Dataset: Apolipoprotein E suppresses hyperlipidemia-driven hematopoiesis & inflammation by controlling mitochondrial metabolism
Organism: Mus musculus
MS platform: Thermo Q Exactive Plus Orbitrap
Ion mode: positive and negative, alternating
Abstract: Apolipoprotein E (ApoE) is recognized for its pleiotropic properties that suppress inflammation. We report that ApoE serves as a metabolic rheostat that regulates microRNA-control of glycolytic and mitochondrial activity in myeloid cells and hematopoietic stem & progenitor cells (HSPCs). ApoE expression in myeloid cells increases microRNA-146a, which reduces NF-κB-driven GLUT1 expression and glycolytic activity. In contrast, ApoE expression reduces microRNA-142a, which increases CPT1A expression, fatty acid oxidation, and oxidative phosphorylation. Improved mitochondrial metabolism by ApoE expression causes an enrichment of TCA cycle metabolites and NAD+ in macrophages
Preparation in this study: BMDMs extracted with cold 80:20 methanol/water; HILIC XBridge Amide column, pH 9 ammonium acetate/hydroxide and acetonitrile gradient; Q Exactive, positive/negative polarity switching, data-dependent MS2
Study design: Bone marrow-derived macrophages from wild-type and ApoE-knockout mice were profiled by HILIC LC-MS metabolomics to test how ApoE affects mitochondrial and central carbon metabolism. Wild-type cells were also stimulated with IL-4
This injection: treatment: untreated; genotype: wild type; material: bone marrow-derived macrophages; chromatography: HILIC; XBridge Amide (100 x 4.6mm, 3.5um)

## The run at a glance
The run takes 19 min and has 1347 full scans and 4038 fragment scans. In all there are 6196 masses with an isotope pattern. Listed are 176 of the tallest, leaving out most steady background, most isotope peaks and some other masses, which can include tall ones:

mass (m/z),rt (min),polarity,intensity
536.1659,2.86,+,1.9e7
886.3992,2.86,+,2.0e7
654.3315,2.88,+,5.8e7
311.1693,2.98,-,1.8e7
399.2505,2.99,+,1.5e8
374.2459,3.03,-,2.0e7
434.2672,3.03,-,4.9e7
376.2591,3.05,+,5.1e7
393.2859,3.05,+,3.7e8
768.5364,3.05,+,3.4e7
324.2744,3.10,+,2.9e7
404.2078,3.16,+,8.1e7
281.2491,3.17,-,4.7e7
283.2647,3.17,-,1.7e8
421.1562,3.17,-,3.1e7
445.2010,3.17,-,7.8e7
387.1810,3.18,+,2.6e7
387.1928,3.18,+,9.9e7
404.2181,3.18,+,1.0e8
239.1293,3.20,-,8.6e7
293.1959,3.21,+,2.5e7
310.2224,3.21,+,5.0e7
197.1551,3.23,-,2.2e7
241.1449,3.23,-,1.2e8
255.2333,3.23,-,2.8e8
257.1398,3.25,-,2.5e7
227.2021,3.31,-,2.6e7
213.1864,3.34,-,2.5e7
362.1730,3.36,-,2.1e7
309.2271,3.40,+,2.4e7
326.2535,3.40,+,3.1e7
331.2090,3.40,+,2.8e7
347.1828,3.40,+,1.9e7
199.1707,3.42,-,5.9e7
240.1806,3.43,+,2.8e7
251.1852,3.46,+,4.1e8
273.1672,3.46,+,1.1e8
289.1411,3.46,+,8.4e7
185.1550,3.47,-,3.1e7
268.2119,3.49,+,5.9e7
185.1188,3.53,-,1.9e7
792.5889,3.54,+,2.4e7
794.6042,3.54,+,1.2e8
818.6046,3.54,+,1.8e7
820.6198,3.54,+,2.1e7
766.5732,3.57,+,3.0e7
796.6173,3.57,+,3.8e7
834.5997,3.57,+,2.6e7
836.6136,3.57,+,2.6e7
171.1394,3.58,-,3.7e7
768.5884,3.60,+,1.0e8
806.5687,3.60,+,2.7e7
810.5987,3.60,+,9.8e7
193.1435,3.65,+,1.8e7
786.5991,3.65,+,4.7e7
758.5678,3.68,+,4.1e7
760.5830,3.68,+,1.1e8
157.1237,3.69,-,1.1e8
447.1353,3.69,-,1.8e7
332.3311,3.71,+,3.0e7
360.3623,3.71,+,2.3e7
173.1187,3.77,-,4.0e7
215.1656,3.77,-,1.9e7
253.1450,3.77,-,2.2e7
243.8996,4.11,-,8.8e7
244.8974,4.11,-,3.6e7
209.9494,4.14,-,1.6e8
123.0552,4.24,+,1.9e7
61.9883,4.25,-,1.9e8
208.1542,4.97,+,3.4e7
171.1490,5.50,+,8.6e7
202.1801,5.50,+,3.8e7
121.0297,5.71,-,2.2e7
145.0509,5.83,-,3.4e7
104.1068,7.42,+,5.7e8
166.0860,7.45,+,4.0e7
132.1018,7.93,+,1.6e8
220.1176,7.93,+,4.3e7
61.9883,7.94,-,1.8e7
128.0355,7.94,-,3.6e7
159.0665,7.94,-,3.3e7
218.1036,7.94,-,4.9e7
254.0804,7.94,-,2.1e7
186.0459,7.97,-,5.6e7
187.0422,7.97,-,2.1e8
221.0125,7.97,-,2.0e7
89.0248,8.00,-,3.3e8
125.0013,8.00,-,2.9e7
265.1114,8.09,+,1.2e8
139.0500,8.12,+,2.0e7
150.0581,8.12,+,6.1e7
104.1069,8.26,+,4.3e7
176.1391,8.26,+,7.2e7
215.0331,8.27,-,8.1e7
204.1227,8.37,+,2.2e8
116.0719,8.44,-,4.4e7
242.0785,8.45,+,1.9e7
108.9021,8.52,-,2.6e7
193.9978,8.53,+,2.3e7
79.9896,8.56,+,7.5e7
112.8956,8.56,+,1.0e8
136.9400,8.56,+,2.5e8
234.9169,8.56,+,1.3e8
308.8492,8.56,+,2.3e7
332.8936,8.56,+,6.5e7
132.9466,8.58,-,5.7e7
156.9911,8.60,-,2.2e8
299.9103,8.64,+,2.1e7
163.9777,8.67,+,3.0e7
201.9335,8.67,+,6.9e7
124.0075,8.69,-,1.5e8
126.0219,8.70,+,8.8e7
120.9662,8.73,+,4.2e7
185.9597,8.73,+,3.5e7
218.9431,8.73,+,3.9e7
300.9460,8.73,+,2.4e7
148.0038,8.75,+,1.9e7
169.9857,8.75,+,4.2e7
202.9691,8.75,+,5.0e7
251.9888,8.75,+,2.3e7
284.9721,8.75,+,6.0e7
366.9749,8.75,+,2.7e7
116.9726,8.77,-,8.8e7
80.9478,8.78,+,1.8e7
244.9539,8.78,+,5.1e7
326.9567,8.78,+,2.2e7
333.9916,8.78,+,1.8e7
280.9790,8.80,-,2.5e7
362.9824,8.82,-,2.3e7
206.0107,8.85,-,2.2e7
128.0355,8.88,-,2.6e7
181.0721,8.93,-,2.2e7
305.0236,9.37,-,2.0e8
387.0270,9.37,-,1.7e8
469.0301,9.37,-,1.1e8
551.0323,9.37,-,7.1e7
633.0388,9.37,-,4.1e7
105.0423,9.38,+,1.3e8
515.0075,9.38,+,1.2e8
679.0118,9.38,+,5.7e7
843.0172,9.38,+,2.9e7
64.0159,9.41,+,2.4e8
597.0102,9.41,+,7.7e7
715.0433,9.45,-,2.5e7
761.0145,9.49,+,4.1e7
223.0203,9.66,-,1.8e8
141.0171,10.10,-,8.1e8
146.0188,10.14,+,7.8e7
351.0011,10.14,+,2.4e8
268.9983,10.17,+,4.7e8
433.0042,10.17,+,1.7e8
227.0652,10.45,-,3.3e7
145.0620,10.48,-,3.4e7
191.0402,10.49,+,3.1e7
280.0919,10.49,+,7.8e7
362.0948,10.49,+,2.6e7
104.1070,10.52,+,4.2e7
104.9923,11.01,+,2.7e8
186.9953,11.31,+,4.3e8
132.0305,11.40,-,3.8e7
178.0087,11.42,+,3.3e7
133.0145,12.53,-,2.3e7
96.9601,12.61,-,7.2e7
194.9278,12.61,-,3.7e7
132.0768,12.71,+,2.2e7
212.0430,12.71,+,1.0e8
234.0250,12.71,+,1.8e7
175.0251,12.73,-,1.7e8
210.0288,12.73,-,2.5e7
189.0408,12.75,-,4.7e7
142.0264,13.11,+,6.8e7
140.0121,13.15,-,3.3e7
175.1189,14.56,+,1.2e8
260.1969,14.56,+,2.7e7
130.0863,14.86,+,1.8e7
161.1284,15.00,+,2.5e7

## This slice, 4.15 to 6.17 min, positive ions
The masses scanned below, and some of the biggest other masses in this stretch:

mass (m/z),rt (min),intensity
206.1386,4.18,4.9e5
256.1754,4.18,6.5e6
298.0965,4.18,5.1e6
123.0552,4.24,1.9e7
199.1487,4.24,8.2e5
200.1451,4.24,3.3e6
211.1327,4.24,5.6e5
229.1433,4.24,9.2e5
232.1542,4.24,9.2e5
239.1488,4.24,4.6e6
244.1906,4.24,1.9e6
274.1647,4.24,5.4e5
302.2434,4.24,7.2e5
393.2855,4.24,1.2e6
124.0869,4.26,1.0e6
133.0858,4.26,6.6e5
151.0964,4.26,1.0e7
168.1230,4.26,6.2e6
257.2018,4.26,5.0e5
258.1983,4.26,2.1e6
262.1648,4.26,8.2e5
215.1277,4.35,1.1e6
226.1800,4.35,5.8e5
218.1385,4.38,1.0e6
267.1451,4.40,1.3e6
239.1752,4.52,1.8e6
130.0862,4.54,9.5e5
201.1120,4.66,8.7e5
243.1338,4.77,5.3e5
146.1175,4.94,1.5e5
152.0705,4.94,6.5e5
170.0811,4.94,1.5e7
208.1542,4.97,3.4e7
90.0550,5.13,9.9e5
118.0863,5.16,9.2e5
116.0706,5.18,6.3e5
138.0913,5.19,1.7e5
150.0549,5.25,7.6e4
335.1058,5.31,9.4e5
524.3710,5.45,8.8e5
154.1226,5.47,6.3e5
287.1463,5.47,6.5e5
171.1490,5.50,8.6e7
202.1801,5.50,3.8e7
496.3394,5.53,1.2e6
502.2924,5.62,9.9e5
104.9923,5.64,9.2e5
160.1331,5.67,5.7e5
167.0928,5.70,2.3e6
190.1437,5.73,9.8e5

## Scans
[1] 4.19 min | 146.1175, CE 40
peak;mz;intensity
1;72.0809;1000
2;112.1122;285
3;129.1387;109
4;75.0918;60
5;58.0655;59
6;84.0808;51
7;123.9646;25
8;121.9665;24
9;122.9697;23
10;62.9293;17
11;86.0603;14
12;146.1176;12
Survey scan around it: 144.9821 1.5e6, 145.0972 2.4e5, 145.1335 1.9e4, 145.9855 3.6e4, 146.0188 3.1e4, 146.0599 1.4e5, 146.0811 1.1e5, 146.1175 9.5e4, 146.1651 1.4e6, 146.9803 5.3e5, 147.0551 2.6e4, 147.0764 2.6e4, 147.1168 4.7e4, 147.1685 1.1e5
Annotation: The ion is C7H16NO2+. Likely class: Carboxylic acids and derivatives.
Assigned peaks: 58.0655 = C3H8N+ (loss of C4H8O2); 72.0809 = C4H10N+ (loss of C3H6O2); 84.0808 = C5H10N+ (loss of C2H6O2); 146.1176 = precursor

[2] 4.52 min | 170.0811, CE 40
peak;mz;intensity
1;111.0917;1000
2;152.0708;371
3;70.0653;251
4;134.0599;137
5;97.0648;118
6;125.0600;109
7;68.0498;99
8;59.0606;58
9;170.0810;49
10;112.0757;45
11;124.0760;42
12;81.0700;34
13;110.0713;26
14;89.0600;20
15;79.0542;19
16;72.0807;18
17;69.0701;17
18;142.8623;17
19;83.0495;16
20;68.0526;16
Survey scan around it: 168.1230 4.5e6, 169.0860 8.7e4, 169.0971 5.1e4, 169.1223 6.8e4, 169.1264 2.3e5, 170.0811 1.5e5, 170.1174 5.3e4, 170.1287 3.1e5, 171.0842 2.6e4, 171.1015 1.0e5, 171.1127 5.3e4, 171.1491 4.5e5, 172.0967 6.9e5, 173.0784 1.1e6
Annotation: The ion is C8H12NO3+. A better scan would help confirm this. Much of the strong signal is not assigned to this ion. The spectrum may be mixed.

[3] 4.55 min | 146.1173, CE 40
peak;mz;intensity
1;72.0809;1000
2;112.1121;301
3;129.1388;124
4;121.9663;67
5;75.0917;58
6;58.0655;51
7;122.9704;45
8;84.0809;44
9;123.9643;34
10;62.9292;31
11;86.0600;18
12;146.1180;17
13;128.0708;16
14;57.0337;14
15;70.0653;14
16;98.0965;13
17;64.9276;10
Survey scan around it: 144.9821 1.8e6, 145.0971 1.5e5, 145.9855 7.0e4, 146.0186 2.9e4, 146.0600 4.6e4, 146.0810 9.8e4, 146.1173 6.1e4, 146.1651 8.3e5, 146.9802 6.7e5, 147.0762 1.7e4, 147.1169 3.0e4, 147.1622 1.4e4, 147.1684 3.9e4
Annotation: The ion is C7H16NO2+. Likely class: Carboxylic acids and derivatives.
Assigned peaks: 58.0655 = C3H8N+ (loss of C4H8O2); 72.0809 = C4H10N+ (loss of C3H6O2); 84.0809 = C5H10N+ (loss of C2H6O2); 146.1180 = precursor

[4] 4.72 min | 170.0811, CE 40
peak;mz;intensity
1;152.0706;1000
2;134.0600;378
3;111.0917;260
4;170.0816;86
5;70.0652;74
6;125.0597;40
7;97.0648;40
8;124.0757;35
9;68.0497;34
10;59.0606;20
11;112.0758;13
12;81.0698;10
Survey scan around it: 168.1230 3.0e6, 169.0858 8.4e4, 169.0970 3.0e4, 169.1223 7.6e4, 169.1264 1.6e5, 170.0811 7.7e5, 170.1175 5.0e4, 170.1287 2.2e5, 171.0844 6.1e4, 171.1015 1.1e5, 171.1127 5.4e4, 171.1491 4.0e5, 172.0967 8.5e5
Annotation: Likely pyridoxine, Cc1ncc(CO)c(CO)c1O or a close isomer (C8H11NO3, [M+H]+). Likely class: Pyridines and derivatives.
Assigned peaks: 70.0652 = C4H8N+; 134.0600 = C8H8NO+ (loss of 2 H2O); 152.0706 = C8H10NO2+ (loss of H2O); 170.0816 = precursor
Ranked candidates for C8H11NO3 [M+H]+: pyridoxine, Cc1ncc(CO)c(CO)c1O 0.45; none of these 0.55

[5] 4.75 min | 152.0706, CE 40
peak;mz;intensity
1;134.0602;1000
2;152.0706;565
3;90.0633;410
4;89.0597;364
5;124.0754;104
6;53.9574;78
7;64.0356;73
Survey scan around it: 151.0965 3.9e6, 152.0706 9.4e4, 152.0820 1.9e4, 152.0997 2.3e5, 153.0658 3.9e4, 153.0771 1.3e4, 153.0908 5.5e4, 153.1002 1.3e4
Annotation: Appears at about the same time as scan 4, and the two masses fit one molecule, C8H11NO3, as [M+H]+ there and [M+H-H2O]+ here. So this ion is probably C8H10NO2+.
Assigned peaks: 124.0754 = C7H10NO+ (loss of CO); 134.0602 = C8H8NO+ (loss of H2O); 152.0706 = precursor
Ranked candidates for C8H9NO2 [M+H]+: N-Methylanthranilic Acid, CNc1ccccc1C(=O)O 0.35; 1,2-dihydroindole-3,3-diol, OC1(O)CNc2ccccc21 0.05; none of these 0.60

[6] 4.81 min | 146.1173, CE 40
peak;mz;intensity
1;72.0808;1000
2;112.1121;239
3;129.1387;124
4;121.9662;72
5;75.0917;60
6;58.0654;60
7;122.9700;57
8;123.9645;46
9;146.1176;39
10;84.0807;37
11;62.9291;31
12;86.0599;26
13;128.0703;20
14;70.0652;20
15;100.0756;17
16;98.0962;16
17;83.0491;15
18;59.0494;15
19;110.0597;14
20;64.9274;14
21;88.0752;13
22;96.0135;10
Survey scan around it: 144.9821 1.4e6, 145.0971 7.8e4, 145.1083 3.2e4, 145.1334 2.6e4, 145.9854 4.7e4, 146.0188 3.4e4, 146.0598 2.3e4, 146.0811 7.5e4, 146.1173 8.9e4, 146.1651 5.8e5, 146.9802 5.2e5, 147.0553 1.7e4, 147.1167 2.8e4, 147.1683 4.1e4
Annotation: The ion is C7H16NO2+. Likely class: Carboxylic acids and derivatives.
Assigned peaks: 58.0654 = C3H8N+ (loss of C4H8O2); 72.0808 = C4H10N+ (loss of C3H6O2); 146.1176 = precursor

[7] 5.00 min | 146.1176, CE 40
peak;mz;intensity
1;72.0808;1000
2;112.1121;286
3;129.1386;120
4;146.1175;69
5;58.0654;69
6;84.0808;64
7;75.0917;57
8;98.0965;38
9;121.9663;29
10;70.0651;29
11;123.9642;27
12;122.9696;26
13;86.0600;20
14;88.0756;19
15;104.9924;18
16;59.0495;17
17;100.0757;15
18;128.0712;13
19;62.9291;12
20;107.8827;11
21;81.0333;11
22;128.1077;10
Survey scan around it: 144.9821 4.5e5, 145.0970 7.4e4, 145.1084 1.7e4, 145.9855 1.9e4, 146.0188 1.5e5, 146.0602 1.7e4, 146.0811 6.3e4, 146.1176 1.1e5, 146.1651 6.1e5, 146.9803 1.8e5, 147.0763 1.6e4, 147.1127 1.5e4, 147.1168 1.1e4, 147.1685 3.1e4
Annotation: The ion is C7H16NO2+. Likely class: Carboxylic acids and derivatives.
Assigned peaks: 58.0654 = C3H8N+ (loss of C4H8O2); 72.0808 = C4H10N+ (loss of C3H6O2); 84.0808 = C5H10N+ (loss of C2H6O2); 146.1175 = precursor

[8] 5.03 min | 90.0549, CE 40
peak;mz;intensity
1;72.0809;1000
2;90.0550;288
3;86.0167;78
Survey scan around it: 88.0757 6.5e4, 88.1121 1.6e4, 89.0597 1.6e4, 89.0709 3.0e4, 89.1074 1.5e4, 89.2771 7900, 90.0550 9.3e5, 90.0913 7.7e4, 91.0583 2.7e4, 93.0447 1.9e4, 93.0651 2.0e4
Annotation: The ion is C3H8NO2+. A better scan would help confirm this. Much of the strong signal is not assigned to this ion.

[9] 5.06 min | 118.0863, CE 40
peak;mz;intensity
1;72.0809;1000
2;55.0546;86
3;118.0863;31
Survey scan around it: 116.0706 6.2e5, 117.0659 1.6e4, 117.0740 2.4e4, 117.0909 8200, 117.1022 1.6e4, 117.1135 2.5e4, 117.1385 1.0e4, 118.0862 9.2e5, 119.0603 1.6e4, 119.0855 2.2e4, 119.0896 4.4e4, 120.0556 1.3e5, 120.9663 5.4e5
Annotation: The ion is C5H12NO2+. Likely class: Carboxylic acids and derivatives.
Assigned peaks: 55.0546 = C4H7+ (loss of CH5NO2); 72.0809 = C4H10N+ (loss of CH2O2); 118.0863 = precursor

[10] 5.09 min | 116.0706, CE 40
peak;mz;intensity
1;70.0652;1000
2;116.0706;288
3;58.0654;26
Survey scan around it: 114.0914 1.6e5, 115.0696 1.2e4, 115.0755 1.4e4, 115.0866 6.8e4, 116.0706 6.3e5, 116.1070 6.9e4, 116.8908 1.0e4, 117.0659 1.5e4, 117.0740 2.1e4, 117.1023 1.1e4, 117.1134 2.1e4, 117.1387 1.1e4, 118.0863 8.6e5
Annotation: Likely Proline, O=C(O)C1CCCN1 or a close isomer (C5H9NO2, [M+H]+). Likely class: Carboxylic acids and derivatives.
Assigned peaks: 70.0652 = C4H8N+ (loss of CH2O2); 116.0706 = precursor
Ranked candidates for C5H9NO2 [M+H]+: Proline, O=C(O)C1CCCN1 0.49; none of these 0.51

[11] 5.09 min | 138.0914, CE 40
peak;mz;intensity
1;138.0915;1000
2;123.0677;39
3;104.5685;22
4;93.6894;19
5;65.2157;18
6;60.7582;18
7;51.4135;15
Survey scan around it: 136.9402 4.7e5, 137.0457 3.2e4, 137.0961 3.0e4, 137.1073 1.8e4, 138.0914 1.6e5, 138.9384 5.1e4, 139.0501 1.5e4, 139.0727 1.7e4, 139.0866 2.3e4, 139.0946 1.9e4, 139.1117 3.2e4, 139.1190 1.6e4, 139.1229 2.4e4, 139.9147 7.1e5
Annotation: The ion is C8H12NO+. A better scan would help confirm this.

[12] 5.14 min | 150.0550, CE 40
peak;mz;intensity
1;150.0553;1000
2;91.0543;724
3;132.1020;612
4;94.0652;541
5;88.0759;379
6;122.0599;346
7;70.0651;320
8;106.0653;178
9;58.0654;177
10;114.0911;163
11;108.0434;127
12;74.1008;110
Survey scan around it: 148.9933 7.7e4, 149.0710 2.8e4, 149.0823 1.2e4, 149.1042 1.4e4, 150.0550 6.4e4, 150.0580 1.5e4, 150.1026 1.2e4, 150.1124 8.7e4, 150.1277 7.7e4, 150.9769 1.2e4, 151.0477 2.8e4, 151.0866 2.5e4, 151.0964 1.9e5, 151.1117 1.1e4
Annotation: The ion is C8H8NO2+. The spectrum may be mixed.

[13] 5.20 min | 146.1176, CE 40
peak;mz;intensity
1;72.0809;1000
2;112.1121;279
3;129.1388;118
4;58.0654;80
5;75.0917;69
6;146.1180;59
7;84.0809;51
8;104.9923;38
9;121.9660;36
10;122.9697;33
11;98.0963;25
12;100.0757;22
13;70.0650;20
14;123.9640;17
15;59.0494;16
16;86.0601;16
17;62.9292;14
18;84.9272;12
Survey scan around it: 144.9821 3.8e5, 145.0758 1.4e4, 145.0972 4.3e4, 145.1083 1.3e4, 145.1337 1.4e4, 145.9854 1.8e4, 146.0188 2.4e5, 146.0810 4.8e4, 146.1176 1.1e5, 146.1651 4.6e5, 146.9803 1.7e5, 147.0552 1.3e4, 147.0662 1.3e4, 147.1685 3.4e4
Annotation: The ion is C7H16NO2+.
Assigned peaks: 58.0654 = C3H8N+ (loss of C4H8O2); 72.0809 = C4H10N+ (loss of C3H6O2); 84.0809 = C5H10N+ (loss of C2H6O2); 146.1180 = precursor

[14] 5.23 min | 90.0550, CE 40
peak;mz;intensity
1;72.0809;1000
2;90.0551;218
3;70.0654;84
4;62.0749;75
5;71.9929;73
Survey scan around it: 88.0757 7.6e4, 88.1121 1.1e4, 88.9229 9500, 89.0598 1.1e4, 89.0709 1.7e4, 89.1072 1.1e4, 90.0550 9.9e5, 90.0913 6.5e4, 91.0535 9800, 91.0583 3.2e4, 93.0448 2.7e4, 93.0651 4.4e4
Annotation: The ion is C3H8NO2+. Much of the strong signal is not assigned to this ion.

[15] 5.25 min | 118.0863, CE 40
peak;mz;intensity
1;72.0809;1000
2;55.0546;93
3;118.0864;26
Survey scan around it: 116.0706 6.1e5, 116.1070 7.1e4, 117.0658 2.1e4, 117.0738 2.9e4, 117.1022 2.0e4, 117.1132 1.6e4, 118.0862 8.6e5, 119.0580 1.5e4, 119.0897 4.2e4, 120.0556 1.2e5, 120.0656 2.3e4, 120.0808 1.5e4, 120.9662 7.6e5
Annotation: The ion is C5H12NO2+. Likely class: Carboxylic acids and derivatives.
Assigned peaks: 55.0546 = C4H7+ (loss of CH5NO2); 72.0809 = C4H10N+ (loss of CH2O2); 118.0864 = precursor

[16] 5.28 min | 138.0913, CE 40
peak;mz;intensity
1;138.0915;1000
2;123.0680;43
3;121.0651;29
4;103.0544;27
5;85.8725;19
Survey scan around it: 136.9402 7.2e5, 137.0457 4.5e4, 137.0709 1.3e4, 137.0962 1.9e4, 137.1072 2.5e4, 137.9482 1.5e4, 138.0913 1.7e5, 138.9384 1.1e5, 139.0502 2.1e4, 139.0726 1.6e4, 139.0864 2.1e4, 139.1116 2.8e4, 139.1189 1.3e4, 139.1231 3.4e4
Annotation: Likely formula C8H11NO ([M+H]+, ion C8H12NO+).
Assigned peaks: 103.0544 = C8H7+ (loss of H2O + NH3); 121.0651 = C8H9O+ (loss of NH3); 123.0680 = C7H9NO+•; 138.0915 = precursor
Ranked candidates for C8H11NO [M+H]+: 2-Methoxy-5-methylaniline, COc1ccc(C)cc1N 0.34; 3-amino-4,4-dimethylcyclohexa-2,5-dien-1-one, CC1(C)C=CC(=O)C=C1N 0.09; Tyramine, NCCc1ccc(O)cc1 0.06; none of these 0.51

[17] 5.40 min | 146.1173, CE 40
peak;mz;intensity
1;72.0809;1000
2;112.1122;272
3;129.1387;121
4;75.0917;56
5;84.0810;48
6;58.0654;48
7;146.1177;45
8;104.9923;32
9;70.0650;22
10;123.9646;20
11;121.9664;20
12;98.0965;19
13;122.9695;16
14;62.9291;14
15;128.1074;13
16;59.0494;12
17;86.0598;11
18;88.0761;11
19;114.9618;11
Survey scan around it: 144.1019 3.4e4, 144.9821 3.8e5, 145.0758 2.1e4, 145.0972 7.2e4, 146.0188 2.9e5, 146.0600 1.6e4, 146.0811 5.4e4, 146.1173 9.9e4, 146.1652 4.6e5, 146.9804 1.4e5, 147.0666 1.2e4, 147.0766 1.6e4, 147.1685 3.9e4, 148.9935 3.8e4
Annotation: The ion is C7H16NO2+.
Assigned peaks: 58.0654 = C3H8N+ (loss of C4H8O2); 72.0809 = C4H10N+ (loss of C3H6O2); 84.0810 = C5H10N+ (loss of C2H6O2); 146.1177 = precursor

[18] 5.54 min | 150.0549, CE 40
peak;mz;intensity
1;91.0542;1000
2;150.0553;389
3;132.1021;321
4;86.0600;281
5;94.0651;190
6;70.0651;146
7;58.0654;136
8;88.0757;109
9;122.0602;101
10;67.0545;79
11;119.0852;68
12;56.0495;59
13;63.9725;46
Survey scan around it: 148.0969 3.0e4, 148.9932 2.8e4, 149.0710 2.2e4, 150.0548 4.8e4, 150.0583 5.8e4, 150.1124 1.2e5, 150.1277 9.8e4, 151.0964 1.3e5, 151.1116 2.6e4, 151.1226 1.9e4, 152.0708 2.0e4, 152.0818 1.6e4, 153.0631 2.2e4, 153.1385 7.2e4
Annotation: The ion is C8H8NO2+.
Assigned peaks: 67.0545 = C5H7+ (loss of C3HNO2); 91.0542 = C7H7+ (loss of CHNO2); 94.0651 = C6H8N+ (loss of C2O2); 122.0602 = C7H8NO+ (loss of CO); 150.0553 = precursor

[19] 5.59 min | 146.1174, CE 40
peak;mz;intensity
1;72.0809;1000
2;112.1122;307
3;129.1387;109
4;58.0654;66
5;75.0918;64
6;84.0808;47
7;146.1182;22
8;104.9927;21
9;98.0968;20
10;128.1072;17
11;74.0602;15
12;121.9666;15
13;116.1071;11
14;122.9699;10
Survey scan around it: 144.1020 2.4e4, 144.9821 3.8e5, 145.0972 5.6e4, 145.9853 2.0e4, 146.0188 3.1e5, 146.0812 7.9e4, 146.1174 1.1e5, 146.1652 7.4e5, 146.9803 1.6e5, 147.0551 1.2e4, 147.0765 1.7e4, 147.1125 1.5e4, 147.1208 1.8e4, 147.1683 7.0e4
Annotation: The ion is C7H16NO2+. Likely class: Carboxylic acids and derivatives.
Assigned peaks: 58.0654 = C3H8N+ (loss of C4H8O2); 72.0809 = C4H10N+ (loss of C3H6O2); 84.0808 = C5H10N+ (loss of C2H6O2); 146.1182 = precursor

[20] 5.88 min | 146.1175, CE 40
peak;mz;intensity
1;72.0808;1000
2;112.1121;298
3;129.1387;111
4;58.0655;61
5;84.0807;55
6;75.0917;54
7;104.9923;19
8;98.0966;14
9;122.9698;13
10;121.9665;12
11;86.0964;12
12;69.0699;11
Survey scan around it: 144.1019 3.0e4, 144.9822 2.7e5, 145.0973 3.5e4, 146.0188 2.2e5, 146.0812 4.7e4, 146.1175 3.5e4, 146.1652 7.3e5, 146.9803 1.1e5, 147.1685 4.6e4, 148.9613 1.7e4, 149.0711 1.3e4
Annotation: The ion is C7H16NO2+. Likely class: Carboxylic acids and derivatives.
Assigned peaks: 58.0655 = C3H8N+ (loss of C4H8O2); 72.0808 = C4H10N+ (loss of C3H6O2); 84.0807 = C5H10N+ (loss of C2H6O2)

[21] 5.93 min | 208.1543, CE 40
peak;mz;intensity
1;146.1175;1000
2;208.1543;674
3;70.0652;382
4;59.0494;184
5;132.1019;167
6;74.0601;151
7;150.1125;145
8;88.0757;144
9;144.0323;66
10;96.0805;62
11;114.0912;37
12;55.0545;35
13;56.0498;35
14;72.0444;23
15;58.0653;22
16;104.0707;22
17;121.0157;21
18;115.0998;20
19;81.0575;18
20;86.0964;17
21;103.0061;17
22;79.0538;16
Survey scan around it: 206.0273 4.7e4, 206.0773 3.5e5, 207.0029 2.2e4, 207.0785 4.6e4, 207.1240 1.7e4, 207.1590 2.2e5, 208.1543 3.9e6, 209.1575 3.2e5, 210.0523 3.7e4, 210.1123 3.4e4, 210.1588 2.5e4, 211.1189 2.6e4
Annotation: The ion is C9H22NO4+.
Assigned peaks: 59.0494 = C3H7O+; 70.0652 = C4H8N+; 74.0601 = C3H8NO+; 88.0757 = C4H10NO+; 96.0805 = C6H10N+; 132.1019 = C6H14NO2+ (loss of C3H8O2); 146.1175 = C7H16NO2+ (loss of C2H6O2); 150.1125 = C6H16NO3+ (loss of C3H6O); 208.1543 = precursor
Ranked candidates for C9H22NO4 [M]+: tris(2-hydroxyethyl)-(2-hydroxypropyl)azanium, CC(O)C[N+](CCO)(CCO)CCO 0.19; none of these 0.81

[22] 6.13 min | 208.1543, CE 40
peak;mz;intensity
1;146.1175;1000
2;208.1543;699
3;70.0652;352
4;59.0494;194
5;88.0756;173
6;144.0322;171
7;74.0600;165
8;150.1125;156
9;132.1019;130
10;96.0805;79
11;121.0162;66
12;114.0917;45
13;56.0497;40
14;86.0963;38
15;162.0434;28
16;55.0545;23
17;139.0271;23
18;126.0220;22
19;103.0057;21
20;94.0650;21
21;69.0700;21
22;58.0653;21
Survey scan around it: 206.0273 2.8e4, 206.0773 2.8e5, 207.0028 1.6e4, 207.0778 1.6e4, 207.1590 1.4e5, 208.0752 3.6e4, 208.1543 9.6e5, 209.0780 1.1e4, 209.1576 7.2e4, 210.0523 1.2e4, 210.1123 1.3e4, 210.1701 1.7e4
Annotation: The ion is C9H22NO4+.
Assigned peaks: 59.0494 = C3H7O+; 70.0652 = C4H8N+; 74.0600 = C3H8NO+; 88.0756 = C4H10NO+; 96.0805 = C6H10N+; 114.0917 = C6H12NO+; 132.1019 = C6H14NO2+ (loss of C3H8O2); 146.1175 = C7H16NO2+ (loss of C2H6O2); 150.1125 = C6H16NO3+ (loss of C3H6O); 208.1543 = precursor
Ranked candidates for C9H22NO4 [M]+: tris(2-hydroxyethyl)-(2-hydroxypropyl)azanium, CC(O)C[N+](CCO)(CCO)CCO 0.19; none of these 0.81

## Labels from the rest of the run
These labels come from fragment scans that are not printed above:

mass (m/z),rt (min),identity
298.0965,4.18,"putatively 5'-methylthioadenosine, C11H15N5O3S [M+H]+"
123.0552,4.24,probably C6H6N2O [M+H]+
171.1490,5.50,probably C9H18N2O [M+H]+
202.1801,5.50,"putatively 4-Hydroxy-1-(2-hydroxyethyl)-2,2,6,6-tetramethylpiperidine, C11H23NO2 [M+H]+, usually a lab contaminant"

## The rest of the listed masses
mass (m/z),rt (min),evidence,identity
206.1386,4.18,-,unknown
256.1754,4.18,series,"likely an ethoxylated polymer, one of a series 44.026 Da apart in neutral mass"
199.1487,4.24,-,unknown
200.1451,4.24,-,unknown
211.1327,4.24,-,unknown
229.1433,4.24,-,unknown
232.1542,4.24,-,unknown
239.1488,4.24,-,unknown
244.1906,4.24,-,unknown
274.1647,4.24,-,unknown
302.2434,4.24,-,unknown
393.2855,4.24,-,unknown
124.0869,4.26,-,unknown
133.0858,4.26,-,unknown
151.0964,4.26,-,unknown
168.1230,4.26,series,"likely an ethoxylated polymer, one of a series 44.026 Da apart in neutral mass"
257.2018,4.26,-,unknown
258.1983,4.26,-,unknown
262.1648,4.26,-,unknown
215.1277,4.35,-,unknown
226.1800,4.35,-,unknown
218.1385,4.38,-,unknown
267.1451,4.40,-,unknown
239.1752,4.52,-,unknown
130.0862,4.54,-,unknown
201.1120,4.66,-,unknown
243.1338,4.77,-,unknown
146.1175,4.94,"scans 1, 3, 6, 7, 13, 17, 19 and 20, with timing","C7H16NO2+, probably an in-source fragment of the molecule that gives 208.1542 (C9H22NO4+)"
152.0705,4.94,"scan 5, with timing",probably [M+H-H2O]+ of the molecule that gives 170.0811 (likely pyridoxine or an isomer)
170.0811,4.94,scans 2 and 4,"likely pyridoxine or an isomer, C8H11NO3 [M+H]+"
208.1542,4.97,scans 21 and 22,C9H22NO4+
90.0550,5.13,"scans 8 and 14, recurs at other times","probably C3H8NO2+ (the spectrum may be mixed) (perhaps background, or a peak's tail)"
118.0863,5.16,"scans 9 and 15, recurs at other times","C5H12NO2+ (perhaps background, or a peak's tail)"
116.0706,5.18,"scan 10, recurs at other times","likely Proline or an isomer, C5H9NO2 [M+H]+ (perhaps background, or a peak's tail)"
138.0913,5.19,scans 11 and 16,probably C8H11NO [M+H]+
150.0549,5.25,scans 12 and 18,probably C8H8NO2+ (the spectrum may be mixed)
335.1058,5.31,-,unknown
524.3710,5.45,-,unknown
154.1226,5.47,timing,probably [M+H-NH3]+ of the molecule that gives 171.1490 (C9H18N2O)
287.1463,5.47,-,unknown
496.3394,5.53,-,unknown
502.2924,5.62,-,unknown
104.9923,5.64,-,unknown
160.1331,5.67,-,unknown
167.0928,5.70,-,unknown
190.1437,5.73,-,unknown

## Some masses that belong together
- At 4.94 min, 2 masses probably come from one molecule, likely pyridoxine or an isomer (C8H11NO3): 170.0811 [M+H]+ and 152.0705 [M+H-H2O]+.
- At 5.50 min, 2 masses probably come from one molecule, C9H18N2O: 171.1490 [M+H]+ and 154.1226 [M+H-NH3]+.